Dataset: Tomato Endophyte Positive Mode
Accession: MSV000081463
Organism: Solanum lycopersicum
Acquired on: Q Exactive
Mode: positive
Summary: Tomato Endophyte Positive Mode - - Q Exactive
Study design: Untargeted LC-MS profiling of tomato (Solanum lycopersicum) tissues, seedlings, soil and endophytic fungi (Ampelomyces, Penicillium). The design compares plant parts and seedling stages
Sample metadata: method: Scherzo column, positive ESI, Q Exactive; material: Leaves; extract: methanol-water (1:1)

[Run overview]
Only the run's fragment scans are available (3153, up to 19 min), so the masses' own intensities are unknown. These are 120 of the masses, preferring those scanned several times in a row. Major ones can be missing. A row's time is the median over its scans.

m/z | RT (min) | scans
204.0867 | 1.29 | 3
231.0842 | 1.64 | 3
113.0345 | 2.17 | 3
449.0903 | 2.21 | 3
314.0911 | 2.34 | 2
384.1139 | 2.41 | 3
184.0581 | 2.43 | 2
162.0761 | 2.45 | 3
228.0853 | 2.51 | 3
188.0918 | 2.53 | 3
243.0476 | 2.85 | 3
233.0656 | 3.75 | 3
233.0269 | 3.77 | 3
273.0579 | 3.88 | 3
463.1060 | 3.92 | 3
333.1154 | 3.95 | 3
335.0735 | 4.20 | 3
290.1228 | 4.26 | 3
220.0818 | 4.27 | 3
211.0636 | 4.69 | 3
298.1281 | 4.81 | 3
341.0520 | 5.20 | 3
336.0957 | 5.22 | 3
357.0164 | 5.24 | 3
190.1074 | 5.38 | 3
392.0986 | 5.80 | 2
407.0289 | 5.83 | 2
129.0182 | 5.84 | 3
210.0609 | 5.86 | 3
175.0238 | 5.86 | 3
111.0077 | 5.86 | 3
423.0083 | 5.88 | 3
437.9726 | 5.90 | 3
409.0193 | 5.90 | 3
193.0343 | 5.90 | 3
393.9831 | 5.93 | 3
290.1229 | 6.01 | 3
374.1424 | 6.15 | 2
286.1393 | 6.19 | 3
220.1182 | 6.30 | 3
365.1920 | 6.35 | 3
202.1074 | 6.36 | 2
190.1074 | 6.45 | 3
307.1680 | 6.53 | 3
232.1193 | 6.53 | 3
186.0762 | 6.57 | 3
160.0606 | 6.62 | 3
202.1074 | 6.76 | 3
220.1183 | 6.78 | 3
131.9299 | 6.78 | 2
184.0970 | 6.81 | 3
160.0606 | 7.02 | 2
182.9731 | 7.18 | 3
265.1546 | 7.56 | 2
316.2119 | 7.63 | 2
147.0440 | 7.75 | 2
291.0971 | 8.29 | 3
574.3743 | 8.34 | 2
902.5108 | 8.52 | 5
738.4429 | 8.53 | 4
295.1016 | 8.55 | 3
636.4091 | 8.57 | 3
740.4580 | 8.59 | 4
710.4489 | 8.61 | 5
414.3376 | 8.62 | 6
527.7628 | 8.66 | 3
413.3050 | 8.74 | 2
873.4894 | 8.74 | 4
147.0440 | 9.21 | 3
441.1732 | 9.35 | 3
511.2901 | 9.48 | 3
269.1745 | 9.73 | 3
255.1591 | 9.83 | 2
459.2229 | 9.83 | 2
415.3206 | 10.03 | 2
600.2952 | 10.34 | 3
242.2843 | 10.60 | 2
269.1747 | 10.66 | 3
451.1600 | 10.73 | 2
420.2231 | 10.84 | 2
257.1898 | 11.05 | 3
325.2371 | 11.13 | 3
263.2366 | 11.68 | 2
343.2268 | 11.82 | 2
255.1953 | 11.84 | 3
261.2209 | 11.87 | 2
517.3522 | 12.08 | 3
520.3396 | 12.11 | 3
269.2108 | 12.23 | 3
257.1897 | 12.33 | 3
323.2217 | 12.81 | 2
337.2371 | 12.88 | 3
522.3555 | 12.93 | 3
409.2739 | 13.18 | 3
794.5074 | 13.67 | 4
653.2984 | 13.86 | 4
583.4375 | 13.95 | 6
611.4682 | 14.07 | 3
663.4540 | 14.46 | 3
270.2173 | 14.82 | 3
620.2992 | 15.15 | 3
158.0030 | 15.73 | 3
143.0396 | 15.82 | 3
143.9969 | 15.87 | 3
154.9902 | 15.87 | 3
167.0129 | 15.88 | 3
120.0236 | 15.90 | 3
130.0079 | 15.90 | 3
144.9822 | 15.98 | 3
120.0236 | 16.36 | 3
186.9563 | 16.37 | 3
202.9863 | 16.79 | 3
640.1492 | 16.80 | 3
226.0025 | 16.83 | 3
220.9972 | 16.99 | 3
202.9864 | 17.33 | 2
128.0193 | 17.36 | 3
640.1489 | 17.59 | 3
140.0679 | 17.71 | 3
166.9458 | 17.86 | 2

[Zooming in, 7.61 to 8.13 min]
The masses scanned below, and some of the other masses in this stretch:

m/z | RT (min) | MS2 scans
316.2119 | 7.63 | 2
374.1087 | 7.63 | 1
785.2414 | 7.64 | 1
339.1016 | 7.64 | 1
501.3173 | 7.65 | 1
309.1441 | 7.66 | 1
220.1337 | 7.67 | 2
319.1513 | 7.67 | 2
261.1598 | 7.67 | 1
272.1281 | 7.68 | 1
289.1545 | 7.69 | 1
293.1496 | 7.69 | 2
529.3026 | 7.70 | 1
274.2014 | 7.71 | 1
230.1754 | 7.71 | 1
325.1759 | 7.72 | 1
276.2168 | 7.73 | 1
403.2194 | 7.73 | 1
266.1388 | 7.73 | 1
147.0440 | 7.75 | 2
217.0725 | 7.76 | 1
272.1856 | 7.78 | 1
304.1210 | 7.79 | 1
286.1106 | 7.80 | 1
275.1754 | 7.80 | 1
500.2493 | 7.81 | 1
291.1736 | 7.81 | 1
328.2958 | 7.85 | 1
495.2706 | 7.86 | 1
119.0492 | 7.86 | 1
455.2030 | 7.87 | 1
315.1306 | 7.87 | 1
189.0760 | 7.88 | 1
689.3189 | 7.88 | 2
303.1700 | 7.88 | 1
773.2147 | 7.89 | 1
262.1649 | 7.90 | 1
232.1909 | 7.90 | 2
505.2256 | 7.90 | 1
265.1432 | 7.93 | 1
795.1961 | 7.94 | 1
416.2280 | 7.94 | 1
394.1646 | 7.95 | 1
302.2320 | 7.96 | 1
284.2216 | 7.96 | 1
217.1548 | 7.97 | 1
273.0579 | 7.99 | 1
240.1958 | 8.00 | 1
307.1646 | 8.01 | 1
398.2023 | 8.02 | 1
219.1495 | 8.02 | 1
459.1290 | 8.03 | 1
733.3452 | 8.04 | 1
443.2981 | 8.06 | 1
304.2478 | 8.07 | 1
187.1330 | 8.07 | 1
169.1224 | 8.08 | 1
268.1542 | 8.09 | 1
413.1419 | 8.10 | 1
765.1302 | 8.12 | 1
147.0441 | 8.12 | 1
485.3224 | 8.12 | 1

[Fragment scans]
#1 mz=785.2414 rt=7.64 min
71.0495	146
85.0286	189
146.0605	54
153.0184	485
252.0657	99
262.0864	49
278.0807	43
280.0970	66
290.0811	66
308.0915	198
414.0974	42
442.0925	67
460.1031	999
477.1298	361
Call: Small ions: 85.0286 C4H5O2+, 71.0495 C4H7O+.

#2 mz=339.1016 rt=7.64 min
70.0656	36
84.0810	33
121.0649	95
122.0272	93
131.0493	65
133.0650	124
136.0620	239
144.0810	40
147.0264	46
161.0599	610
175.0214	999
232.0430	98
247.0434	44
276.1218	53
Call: Candidate ion formulas, none certain: C15H19N2O5S+ 0.18. Small ions: 136.0620 C5H6N5+, 121.0649 C8H9O+. Often a marker: 136.0620 (protonated adenine); isomers are possible.

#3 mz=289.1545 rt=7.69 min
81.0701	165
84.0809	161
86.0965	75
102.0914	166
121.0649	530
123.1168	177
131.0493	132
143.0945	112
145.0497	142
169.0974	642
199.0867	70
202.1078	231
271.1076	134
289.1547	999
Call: Ion C16H21N2O3+, likely [M+H]+ of C16H20N2O3; structure open. Estimated probability 0.80.
Peak formulas, by exact mass:
  81.0701 C6H9+
  84.0809 C5H10N+
  86.0965 C5H12N+
  102.0914 C5H12NO+
  121.0649 C8H9O+
  123.1168 C9H15+
  131.0493 C9H7O+
  169.0974 C8H13N2O2+
  199.0867 C12H11N2O+ (loss of C4H10O2)
  289.1547 precursor

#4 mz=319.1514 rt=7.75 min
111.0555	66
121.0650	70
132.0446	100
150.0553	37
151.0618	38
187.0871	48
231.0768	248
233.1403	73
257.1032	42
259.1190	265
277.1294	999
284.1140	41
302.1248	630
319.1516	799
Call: Candidate ion formulas, none certain: C14H19N6O3+ 0.70; C13H23N2O7+ 0.29. Top candidate: [M+H]+ of C14H18N6O3. Assuming C14H19N6O3+: fragment formulas: 302.1248 C14H16N5O3+, 284.1140 C14H14N5O2+, 277.1294 C13H17N4O3+, 259.1190 C13H15N4O2+, 257.1032 C13H13N4O2+, 233.1403 C12H17N4O+, 231.0768 C12H11N2O3+, 187.0871 C11H11N2O+, 132.0446 C8H6NO+, 121.0650 C8H9O+, 111.0555 C5H7N2O+. Losses from the precursor: NH3 to 302.1248.

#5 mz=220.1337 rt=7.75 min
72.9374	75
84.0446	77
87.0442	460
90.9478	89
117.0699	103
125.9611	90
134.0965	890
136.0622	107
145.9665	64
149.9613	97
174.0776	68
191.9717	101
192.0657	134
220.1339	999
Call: Best ion formula, uncertain: C13H18NO2+. The call may need more than this one scan. Estimated probability 0.78.
Peak formulas, by exact mass:
  84.0446 C4H6NO+
  87.0442 C4H7O2+
  117.0699 C9H9+
  134.0965 C9H12N+ (loss of C4H6O2)
  220.1339 precursor

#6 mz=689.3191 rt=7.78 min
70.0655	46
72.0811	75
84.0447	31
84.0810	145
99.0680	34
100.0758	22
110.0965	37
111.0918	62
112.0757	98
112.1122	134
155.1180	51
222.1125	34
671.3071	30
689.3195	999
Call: Candidate ion formulas, none certain: C37H45N4O9+ 0.23; C40H46N2NaO7+ 0.20; C25H49N6O16+ 0.13. Losses from the precursor: H2O to 671.3071. Small ions: 155.1180 C8H15N2O+, 112.1122 C7H14N+, 112.0757 C6H10NO+, 111.0918 C6H11N2+, 110.0965 C7H12N+, 100.0758 C5H10NO+, 84.0810 C5H10N+, 84.0447 C4H6NO+, 72.0811 C4H10N+, 70.0655 C4H8N+. Often a marker: 84.0810 (lysine or pipecolate immonium), 84.0447 (glutamate or glutamine fragment), 70.0655 (proline immonium); isomers are possible.

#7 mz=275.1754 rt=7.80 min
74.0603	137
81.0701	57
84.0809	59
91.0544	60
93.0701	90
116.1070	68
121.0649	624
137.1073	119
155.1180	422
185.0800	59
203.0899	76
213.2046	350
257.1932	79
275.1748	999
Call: Best ion formula, uncertain: C16H23N2O2+. Estimated probability 0.55.
Peak formulas, by exact mass:
  74.0603 C3H8NO+
  81.0701 C6H9+
  84.0809 C5H10N+
  91.0544 C7H7+
  93.0701 C7H9+
  116.1070 C6H14NO+
  121.0649 C8H9O+
  137.1073 C8H13N2+
  155.1180 C8H15N2O+
  275.1748 precursor

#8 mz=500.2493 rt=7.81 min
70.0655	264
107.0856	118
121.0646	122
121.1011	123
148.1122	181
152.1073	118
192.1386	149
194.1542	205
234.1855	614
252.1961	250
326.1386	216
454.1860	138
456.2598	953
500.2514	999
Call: Best ion formula, uncertain: C24H38NO10+. Estimated probability 0.53.
Peak formulas, by exact mass:
  70.0655 C4H8N+
  107.0856 C8H11+
  121.0646 C8H9O+
  121.1011 C9H13+
  148.1122 C10H14N+
  152.1073 C9H14NO+
  192.1386 C12H18NO+
  194.1542 C12H20NO+
  234.1855 C15H24NO+
  252.1961 C15H26NO2+
  456.2598 C23H38NO8+ (loss of CO2)
  500.2514 precursor

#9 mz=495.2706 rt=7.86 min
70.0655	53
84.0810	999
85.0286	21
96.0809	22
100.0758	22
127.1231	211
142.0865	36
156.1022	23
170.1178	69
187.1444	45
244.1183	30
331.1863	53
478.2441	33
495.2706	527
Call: Candidate ion formulas, none certain: C25H39N2O8+ 0.73. Assuming C25H39N2O8+: assigned product ions: 331.1863 C15H27N2O6+, 187.1444 C9H19N2O2+, 170.1178 C9H16NO2+, 127.1231 C7H15N2+, 84.0810 C5H10N+, 70.0655 C4H8N+.

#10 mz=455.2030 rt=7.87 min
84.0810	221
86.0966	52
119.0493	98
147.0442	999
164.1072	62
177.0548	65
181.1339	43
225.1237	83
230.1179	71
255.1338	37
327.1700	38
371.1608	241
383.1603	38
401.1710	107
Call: Ion C21H31N2O9+, likely [M+H]+ of C21H30N2O9; structure open. Estimated probability 0.90.
Peak formulas, by exact mass:
  84.0810 C5H10N+
  86.0966 C5H12N+
  119.0493 C8H7O+
  147.0442 C9H7O2+
  164.1072 C10H14NO+
  177.0548 C10H9O3+
  181.1339 C10H17N2O+
  225.1237 C11H17N2O3+
  230.1179 C14H16NO2+
  371.1608 C20H23N2O5+
  401.1710 C21H25N2O6+ (loss of 3 H2O)

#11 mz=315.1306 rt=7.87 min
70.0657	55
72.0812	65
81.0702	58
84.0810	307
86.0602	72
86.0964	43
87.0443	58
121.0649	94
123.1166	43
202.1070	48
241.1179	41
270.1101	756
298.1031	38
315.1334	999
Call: Losses from the precursor: CH3NO to 270.1101. Small ions: 123.1166 C9H15+, 121.0649 C8H9O+, 87.0443 C4H7O2+, 86.0964 C5H12N+, 86.0602 C4H8NO+, 84.0810 C5H10N+, 81.0702 C6H9+, 72.0812 C4H10N+, 70.0657 C4H8N+. Often a marker: 84.0810 (lysine or pipecolate immonium); isomers are possible.

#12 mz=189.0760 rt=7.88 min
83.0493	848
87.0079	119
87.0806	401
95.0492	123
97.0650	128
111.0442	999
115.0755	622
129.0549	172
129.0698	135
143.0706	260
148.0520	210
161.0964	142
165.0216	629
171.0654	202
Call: Ion C8H13O5+, likely [M+H]+ of C8H12O5; structure open. Estimated probability 0.82.
Peak formulas, by exact mass:
  83.0493 C5H7O+
  87.0079 C3H3O3+
  87.0806 C5H11O+
  95.0492 C6H7O+ (loss of C2H6O4)
  97.0650 C6H9O+ (loss of C2H4O4)
  111.0442 C6H7O2+ (loss of C2H6O3)
  115.0755 C6H11O2+ (loss of C2H2O3)
  129.0549 C6H9O3+ (loss of C2H4O2)
  143.0706 C7H11O3+ (loss of CH2O2)
  171.0654 C8H11O4+ (loss of H2O)

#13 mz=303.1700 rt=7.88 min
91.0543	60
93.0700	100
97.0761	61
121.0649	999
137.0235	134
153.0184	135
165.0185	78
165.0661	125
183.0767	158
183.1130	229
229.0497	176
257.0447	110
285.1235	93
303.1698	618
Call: Best ion formula, uncertain: C17H23N2O3+. Estimated probability 0.55.
Peak formulas, by exact mass:
  91.0543 C7H7+
  93.0700 C7H9+
  97.0761 C5H9N2+
  121.0649 C8H9O+
  137.0235 C7H5O3+
  165.0661 C8H9N2O2+
  183.0767 C8H11N2O3+
  183.1130 C9H15N2O2+
  303.1698 precursor

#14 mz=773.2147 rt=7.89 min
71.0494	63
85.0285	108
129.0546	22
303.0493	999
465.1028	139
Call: Ion C33H41O21+, likely [M+H]+ of C33H40O21; structure open. Estimated probability 1.00.
Peak formulas, by exact mass:
  71.0494 C4H7O+
  85.0285 C4H5O2+
  303.0493 C15H11O7+
  465.1028 C21H21O12+
Structure candidates for C33H40O21 [M+H]+, most likely first:
  CC1OC(OC2C(Oc3c(-c4ccc(O)c(O)c4)oc4cc(OC5OC(CO)C(O)C(O)C5O)cc(O)c4c3=O)OC(CO)C(O)C2O)C(O)C(O)C1O 0.08
  CC1OC(OCC2OC(Oc3c(-c4ccc(O)cc4)oc4cc(O)c(OC5OC(CO)C(O)C(O)C5O)c(O)c4c3=O)C(O)C(O)C2O)C(O)C(O)C1O 0.04
  CC1OC(OCC2OC(Oc3cc(O)c4c(=O)c(OC5OC(CO)C(O)C(O)C5O)c(-c5ccc(O)c(O)c5)oc4c3)C(O)C(O)C2O)C(O)C(O)C1O 0.03
  other 0.85

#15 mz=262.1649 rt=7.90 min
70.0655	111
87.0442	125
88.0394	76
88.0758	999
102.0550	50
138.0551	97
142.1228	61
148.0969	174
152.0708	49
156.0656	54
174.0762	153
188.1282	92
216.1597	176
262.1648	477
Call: Ion C12H24NO5+, likely [M+H]+ of C12H23NO5; structure open. Estimated probability 0.81.
Peak formulas, by exact mass:
  70.0655 C4H8N+
  87.0442 C4H7O2+
  88.0394 C3H6NO2+
  88.0758 C4H10NO+
  102.0550 C4H8NO2+
  138.0551 C7H8NO2+
  142.1228 C8H16NO+
  148.0969 C6H14NO3+
  174.0762 C7H12NO4+ (loss of C5H12O)
  188.1282 C9H18NO3+ (loss of C3H6O2)
  216.1597 C11H22NO3+ (loss of CH2O2)
  262.1648 precursor

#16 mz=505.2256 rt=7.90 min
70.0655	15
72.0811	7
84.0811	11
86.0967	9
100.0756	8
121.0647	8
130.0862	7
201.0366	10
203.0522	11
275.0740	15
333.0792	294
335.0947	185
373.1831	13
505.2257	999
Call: Ion C21H38NaO12+, likely [M+Na]+ of C21H38O12; structure open. Estimated probability 0.94.
Peak formulas, by exact mass:
  275.0740 C9H16NaO8+
  333.0792 C11H18NaO10+
  335.0947 C11H20NaO10+
  373.1831 C16H30NaO8+
  505.2257 precursor

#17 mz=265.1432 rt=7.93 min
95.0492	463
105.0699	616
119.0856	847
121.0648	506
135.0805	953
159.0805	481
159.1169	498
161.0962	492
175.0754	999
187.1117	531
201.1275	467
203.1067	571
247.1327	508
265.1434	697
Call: The ion is C15H21O4+. Estimated probability 1.00.
Peak formulas, by exact mass:
  95.0492 C6H7O+
  105.0699 C8H9+
  119.0856 C9H11+
  121.0648 C8H9O+
  135.0805 C9H11O+
  159.0805 C11H11O+
  159.1169 C12H15+
  161.0962 C11H13O+
  175.0754 C11H11O2+ (loss of C4H10O2)
  187.1117 C13H15O+ (loss of C2H6O3)
  201.1275 C14H17O+ (loss of CH2O2 + H2O)
  203.1067 C13H15O2+ (loss of C2H6O2)
  247.1327 C15H19O3+ (loss of H2O)
  265.1434 precursor

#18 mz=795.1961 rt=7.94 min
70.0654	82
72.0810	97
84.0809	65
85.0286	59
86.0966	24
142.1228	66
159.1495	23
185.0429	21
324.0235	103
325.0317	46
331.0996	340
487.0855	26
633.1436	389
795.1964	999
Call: Elutes with scan 14, and together they fit one molecule, C33H40O21, as [M+H]+ there and [M+Na]+ here. From this scan alone: Losses from the precursor: C6H10O5 to 633.1436. Small ions: 159.1495 C8H19N2O+, 142.1228 C8H16NO+, 86.0966 C5H12N+, 85.0286 C4H5O2+, 84.0809 C5H10N+, 72.0810 C4H10N+, 70.0654 C4H8N+. Often a marker: 84.0809 (lysine or pipecolate immonium), 70.0654 (proline immonium); isomers are possible.

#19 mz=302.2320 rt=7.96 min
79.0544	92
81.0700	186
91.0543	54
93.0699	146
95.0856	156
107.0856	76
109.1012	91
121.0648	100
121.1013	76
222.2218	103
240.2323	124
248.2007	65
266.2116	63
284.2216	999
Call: Ion C16H32NO4+, likely [M+H]+ of C16H31NO4; structure open. Estimated probability 0.82.
Peak formulas, by exact mass:
  79.0544 C6H7+
  81.0700 C6H9+
  91.0543 C7H7+
  93.0699 C7H9+
  95.0856 C7H11+
  107.0856 C8H11+
  109.1012 C8H13+
  121.0648 C8H9O+
  121.1013 C9H13+
  222.2218 C15H28N+ (loss of CH4O4)
  240.2323 C15H30NO+ (loss of CH2O3)
  248.2007 C16H26NO+ (loss of 3 H2O)
  266.2116 C16H28NO2+ (loss of 2 H2O)
  284.2216 C16H30NO3+ (loss of H2O)
Structure candidates for C16H31NO4 [M+H]+, most likely first:
  CC1NC(CCCCCCCC(O)CC(=O)O)CCC1O (in silico) 0.18
  other 0.82

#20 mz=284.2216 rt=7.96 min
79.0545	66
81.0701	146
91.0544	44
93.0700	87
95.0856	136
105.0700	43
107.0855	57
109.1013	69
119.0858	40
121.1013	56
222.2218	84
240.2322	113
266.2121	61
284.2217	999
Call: Elutes with scan 19, and the two masses fit one molecule, C16H31NO4, as [M+H]+ there and [M+H-H2O]+ here. That would make the ion C16H30NO3+.
Peak formulas, by exact mass:
  79.0545 C6H7+
  81.0701 C6H9+
  91.0544 C7H7+
  93.0700 C7H9+
  95.0856 C7H11+
  105.0700 C8H9+
  107.0855 C8H11+
  109.1013 C8H13+
  119.0858 C9H11+
  121.1013 C9H13+
  222.2218 C15H28N+ (loss of CH2O3)
  240.2322 C15H30NO+ (loss of CO2)
  266.2121 C16H28NO2+ (loss of H2O)
  284.2217 precursor

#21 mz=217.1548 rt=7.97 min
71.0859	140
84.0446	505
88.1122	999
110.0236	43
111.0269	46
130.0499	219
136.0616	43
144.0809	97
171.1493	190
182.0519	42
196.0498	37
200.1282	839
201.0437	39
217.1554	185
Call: Ion C10H21N2O3+, likely [M+H]+ of C10H20N2O3; structure open. Estimated probability 0.97.
Peak formulas, by exact mass:
  71.0859 C5H11+
  84.0446 C4H6NO+
  88.1122 C5H14N+
  110.0236 C5H4NO2+
  130.0499 C5H8NO3+ (loss of C5H13N)
  171.1493 C9H19N2O+ (loss of CH2O2)
  200.1282 C10H18NO3+ (loss of NH3)
  217.1554 precursor
Structure candidates for C10H20N2O3 [M+H]+, most likely first:
  2-amino-5-oxo-5-(pentylamino)pentanoic acid, CCCCCNC(=O)CCC(N)C(=O)O 0.17
  CC(C)CCNC(=O)CCC(N)C(=O)O (in silico) 0.08
  2-amino-5-(2-methylbutylamino)-5-oxopentanoic acid, CCC(C)CNC(=O)CCC(N)C(=O)O (in silico) 0.05
  other 0.70

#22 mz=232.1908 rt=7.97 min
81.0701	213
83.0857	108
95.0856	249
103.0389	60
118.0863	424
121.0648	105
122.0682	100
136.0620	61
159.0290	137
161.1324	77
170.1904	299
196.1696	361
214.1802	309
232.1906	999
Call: Ion C12H26NO3+, likely [M+H]+ of C12H25NO3; structure open. Estimated probability 0.94.
Peak formulas, by exact mass:
  81.0701 C6H9+
  83.0857 C6H11+
  95.0856 C7H11+
  103.0389 C4H7O3+
  118.0863 C5H12NO2+
  121.0648 C8H9O+
  161.1324 C12H17+
  170.1904 C11H24N+ (loss of CH2O3)
  196.1696 C12H22NO+ (loss of 2 H2O)
  214.1802 C12H24NO2+ (loss of H2O)
  232.1906 precursor

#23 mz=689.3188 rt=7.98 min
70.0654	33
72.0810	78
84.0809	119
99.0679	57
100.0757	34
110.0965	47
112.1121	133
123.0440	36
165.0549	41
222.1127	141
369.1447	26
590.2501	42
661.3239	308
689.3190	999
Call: Best ion formula, uncertain: C37H45N4O9+. Estimated probability 0.68.
Peak formulas, by exact mass:
  70.0654 C4H8N+
  72.0810 C4H10N+
  84.0809 C5H10N+
  100.0757 C5H10NO+
  110.0965 C7H12N+
  112.1121 C7H14N+
  123.0440 C7H7O2+
  165.0549 C9H9O3+
  222.1127 C12H16NO3+
  369.1447 C20H21N2O5+
  590.2501 C32H36N3O8+ (loss of C5H9NO)
  661.3239 C36H45N4O8+ (loss of CO)
  689.3190 precursor

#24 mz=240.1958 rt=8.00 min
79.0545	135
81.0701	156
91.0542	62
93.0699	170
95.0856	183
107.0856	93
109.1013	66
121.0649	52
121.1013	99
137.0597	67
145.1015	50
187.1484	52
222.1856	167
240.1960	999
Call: The ion is C14H26NO2+. Estimated probability 0.99.
Peak formulas, by exact mass:
  79.0545 C6H7+
  81.0701 C6H9+
  91.0542 C7H7+
  93.0699 C7H9+
  95.0856 C7H11+
  107.0856 C8H11+
  109.1013 C8H13+
  121.0649 C8H9O+
  121.1013 C9H13+
  145.1015 C11H13+
  187.1484 C14H19+ (loss of 2 H2O + NH3)
  222.1856 C14H24NO+ (loss of H2O)
  240.1960 precursor

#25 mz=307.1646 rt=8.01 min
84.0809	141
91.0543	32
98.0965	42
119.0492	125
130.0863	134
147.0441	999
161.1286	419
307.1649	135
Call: Ion C16H23N2O4+, likely [M+H]+ of C16H22N2O4; structure open. Estimated probability 0.99.
Peak formulas, by exact mass:
  84.0809 C5H10N+
  98.0965 C6H12N+
  119.0492 C8H7O+
  130.0863 C6H12NO2+
  147.0441 C9H7O2+
  161.1286 C7H17N2O2+
  307.1649 precursor

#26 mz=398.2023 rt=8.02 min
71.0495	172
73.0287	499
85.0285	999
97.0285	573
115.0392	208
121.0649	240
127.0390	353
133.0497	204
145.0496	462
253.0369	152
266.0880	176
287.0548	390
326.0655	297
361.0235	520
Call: Best ion formula, uncertain: C16H32NO10+. Estimated probability 0.58.
Peak formulas, by exact mass:
  71.0495 C4H7O+
  73.0287 C3H5O2+
  85.0285 C4H5O2+
  97.0285 C5H5O2+
  115.0392 C5H7O3+
  121.0649 C8H9O+
  127.0390 C6H7O3+
  133.0497 C5H9O4+
  145.0496 C6H9O4+
  266.0880 C9H16NO8+
Structure candidates for C16H28O10 [M+NH4]+, most likely first:
  C=CCCCOC1OCC(O)C(OC2OC(CO)C(O)C(O)C2O)C1O 0.05
  CCC=CCOC1OC(COC2OCC(O)C(O)C2O)C(O)C(O)C1O 0.04
  C=C(C)CCOC1OC(COC2OCC(O)C(O)C2O)C(O)C(O)C1O 0.04
  Pentose-Hexose + C5H9, CC(C)=CCOC1OC(COC2OCC(O)C(O)C2O)C(O)C(O)C1O 0.03
  other 0.84

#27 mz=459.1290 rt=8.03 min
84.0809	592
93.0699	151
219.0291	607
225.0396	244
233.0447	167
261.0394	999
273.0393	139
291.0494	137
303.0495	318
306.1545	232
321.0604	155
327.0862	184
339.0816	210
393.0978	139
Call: Candidate ion formulas, none certain: C15H29N2O10P2+ 0.12. Losses from the precursor: C5H8O4 to 327.0862. Small ions: 93.0699 C7H9+, 84.0809 C5H10N+. Often a marker: 84.0809 (lysine or pipecolate immonium); isomers are possible.

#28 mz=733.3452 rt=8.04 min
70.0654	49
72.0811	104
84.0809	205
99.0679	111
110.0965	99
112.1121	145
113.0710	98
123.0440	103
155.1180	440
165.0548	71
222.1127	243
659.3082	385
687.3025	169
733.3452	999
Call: Losses from the precursor: C2H6O to 687.3025. Small ions: 155.1180 C8H15N2O+, 123.0440 C7H7O2+, 113.0710 C5H9N2O+, 112.1121 C7H14N+, 110.0965 C7H12N+, 84.0809 C5H10N+, 72.0811 C4H10N+, 70.0654 C4H8N+. Often a marker: 84.0809 (lysine or pipecolate immonium); isomers are possible.

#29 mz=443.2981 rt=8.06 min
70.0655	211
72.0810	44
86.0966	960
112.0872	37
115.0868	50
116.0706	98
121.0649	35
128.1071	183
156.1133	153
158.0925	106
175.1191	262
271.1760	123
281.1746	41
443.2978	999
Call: Ion C20H39N6O5+, likely [M+H]+ of C20H38N6O5; structure open. Estimated probability 0.98.
Peak formulas, by exact mass:
  70.0655 C4H8N+
  72.0810 C4H10N+
  86.0966 C5H12N+
  115.0868 C5H11N2O+
  116.0706 C5H10NO2+
  128.1071 C7H14NO+
  156.1133 C7H14N3O+
  158.0925 C6H12N3O2+
  175.1191 C6H15N4O2+
  271.1760 C12H23N4O3+
  281.1746 C16H25O4+
  443.2978 precursor
Structure candidates for C20H38N6O5 [M+H]+, most likely first:
  Leupeptin acid, CC(=O)NC(CC(C)C)C(=O)NC(CC(C)C)C(=O)NC(CCCN=C(N)N)C(=O)O 0.10
  other 0.90

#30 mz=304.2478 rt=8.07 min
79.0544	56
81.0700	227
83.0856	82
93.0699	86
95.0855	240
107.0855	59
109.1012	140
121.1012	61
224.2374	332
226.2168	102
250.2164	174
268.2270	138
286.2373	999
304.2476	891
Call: Ion C16H34NO4+, likely [M+H]+ of C16H33NO4; structure open. Estimated probability 0.95.
Peak formulas, by exact mass:
  79.0544 C6H7+
  81.0700 C6H9+
  83.0856 C6H11+
  93.0699 C7H9+
  95.0855 C7H11+
  107.0855 C8H11+
  109.1012 C8H13+
  121.1012 C9H13+
  224.2374 C15H30N+ (loss of CH4O4)
  226.2168 C14H28NO+ (loss of C2H6O3)
  250.2164 C16H28NO+ (loss of 3 H2O)
  268.2270 C16H30NO2+ (loss of 2 H2O)
  286.2373 C16H32NO3+ (loss of H2O)
  304.2476 precursor

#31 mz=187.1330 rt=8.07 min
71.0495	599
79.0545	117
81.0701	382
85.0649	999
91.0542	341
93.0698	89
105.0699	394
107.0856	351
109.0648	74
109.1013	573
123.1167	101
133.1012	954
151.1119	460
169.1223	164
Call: The ion is C10H19O3+. Estimated probability 0.94.
Peak formulas, by exact mass:
  71.0495 C4H7O+
  79.0545 C6H7+
  81.0701 C6H9+
  85.0649 C5H9O+
  91.0542 C7H7+
  93.0698 C7H9+
  105.0699 C8H9+
  107.0856 C8H11+
  109.0648 C7H9O+
  109.1013 C8H13+ (loss of C2H6O3)
  123.1167 C9H15+ (loss of CH2O2 + H2O)
  133.1012 C10H13+ (loss of 3 H2O)
  151.1119 C10H15O+ (loss of 2 H2O)
  169.1223 C10H17O2+ (loss of H2O)

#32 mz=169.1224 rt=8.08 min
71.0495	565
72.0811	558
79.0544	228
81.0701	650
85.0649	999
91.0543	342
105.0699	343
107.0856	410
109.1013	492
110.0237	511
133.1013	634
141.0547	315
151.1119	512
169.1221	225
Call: The ion is C10H17O2+. Estimated probability 1.00.
Peak formulas, by exact mass:
  71.0495 C4H7O+ (loss of C6H10O)
  79.0544 C6H7+ (loss of C4H10O2)
  81.0701 C6H9+ (loss of C4H8O2)
  85.0649 C5H9O+ (loss of C5H8O)
  91.0543 C7H7+
  105.0699 C8H9+
  107.0856 C8H11+ (loss of C2H6O2)
  109.1013 C8H13+ (loss of C2H4O2)
  133.1013 C10H13+ (loss of 2 H2O)
  151.1119 C10H15O+ (loss of H2O)
  169.1221 precursor

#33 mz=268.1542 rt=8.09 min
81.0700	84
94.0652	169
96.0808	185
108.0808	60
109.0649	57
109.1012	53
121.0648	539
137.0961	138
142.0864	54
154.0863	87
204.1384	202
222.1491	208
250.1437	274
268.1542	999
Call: Ion C14H22NO4+, likely [M+H]+ of C14H21NO4; structure open. Estimated probability 0.78.
Peak formulas, by exact mass:
  81.0700 C6H9+
  94.0652 C6H8N+
  96.0808 C6H10N+
  108.0808 C7H10N+
  109.0649 C7H9O+
  109.1012 C8H13+
  121.0648 C8H9O+
  137.0961 C9H13O+
  142.0864 C7H12NO2+
  154.0863 C8H12NO2+
  204.1384 C13H18NO+ (loss of CH2O2 + H2O)
  222.1491 C13H20NO2+ (loss of CH2O2)
  250.1437 C14H20NO3+ (loss of H2O)
  268.1542 precursor

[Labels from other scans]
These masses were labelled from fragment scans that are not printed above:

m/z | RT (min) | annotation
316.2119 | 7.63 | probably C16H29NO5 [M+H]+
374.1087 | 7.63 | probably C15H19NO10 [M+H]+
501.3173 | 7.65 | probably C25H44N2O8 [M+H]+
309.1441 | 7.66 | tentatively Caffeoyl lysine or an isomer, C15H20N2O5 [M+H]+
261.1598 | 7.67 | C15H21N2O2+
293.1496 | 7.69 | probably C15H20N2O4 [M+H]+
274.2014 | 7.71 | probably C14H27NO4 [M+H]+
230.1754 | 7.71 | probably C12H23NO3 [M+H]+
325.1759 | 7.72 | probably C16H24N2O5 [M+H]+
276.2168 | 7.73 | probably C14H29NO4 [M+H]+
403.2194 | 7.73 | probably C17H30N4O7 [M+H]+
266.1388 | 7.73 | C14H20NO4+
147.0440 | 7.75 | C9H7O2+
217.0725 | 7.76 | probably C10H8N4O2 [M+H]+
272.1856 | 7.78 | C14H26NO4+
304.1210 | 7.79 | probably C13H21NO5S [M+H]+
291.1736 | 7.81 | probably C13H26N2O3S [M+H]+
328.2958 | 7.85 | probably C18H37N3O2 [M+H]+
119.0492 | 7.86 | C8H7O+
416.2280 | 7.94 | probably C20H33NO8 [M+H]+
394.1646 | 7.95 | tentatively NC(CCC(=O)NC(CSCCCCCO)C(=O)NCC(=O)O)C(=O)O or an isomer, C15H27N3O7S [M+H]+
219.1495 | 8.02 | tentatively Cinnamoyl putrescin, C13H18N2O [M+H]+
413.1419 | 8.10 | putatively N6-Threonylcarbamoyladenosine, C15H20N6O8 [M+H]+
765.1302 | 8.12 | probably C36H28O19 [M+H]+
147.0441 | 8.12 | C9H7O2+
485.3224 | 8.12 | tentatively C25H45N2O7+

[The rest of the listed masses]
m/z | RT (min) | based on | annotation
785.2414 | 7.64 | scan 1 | no label
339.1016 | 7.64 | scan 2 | no label
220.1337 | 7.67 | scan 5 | tentatively C13H18NO2+
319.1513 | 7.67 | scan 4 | no label
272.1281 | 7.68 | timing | probably [M+H-NH3]+ of the molecule that gives 289.1545 (C16H20N2O3)
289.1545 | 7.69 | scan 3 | probably C16H20N2O3 [M+H]+
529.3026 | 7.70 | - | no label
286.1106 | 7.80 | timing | probably [M+H-H2O]+ of the molecule that gives 304.1210 (C13H21NO5S)
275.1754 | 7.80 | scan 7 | tentatively C16H23N2O2+
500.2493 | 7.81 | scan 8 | tentatively C24H38NO10+
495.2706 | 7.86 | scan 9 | no label
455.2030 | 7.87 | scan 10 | probably C21H30N2O9 [M+H]+
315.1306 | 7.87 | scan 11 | no label
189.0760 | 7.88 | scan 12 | probably C8H12O5 [M+H]+
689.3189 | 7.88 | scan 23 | tentatively C37H45N4O9+
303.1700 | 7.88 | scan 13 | tentatively C17H23N2O3+
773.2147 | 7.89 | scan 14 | probably C33H40O21 [M+H]+
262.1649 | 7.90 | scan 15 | probably C12H23NO5 [M+H]+
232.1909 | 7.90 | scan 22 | probably C12H25NO3 [M+H]+
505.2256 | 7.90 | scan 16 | probably C21H38O12 [M+Na]+
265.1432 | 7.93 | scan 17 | C15H21O4+
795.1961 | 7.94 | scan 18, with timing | probably [M+Na]+ of the molecule that gives 773.2147 (C33H40O21)
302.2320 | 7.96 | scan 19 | probably C16H31NO4 [M+H]+
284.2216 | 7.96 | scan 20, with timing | probably [M+H-H2O]+ of the molecule that gives 302.2320 (C16H31NO4)
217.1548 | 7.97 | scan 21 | probably C10H20N2O3 [M+H]+
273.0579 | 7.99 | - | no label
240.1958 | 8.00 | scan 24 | C14H26NO2+
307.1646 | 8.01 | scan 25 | probably C16H22N2O4 [M+H]+
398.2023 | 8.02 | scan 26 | tentatively C16H32NO10+
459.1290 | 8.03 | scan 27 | no label
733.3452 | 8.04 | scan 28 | no label
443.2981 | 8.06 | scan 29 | probably C20H38N6O5 [M+H]+
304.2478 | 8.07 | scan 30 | probably C16H33NO4 [M+H]+
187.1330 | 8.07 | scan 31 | C10H19O3+
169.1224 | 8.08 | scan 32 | C10H17O2+
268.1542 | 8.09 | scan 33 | probably C14H21NO4 [M+H]+

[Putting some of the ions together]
- At 7.69 min, 2 masses probably come from one molecule, C16H20N2O3: 289.1545 [M+H]+ and 272.1281 [M+H-NH3]+.
- At 7.79 min, 2 masses probably come from one molecule, C13H21NO5S: 304.1210 [M+H]+ and 286.1106 [M+H-H2O]+.
- At 7.89 min, 2 masses probably come from one molecule, C33H40O21: 773.2147 [M+H]+ and 795.1961 [M+Na]+.
- At 7.96 min, 2 masses probably come from one molecule, C16H31NO4: 302.2320 [M+H]+ and 284.2216 [M+H-H2O]+.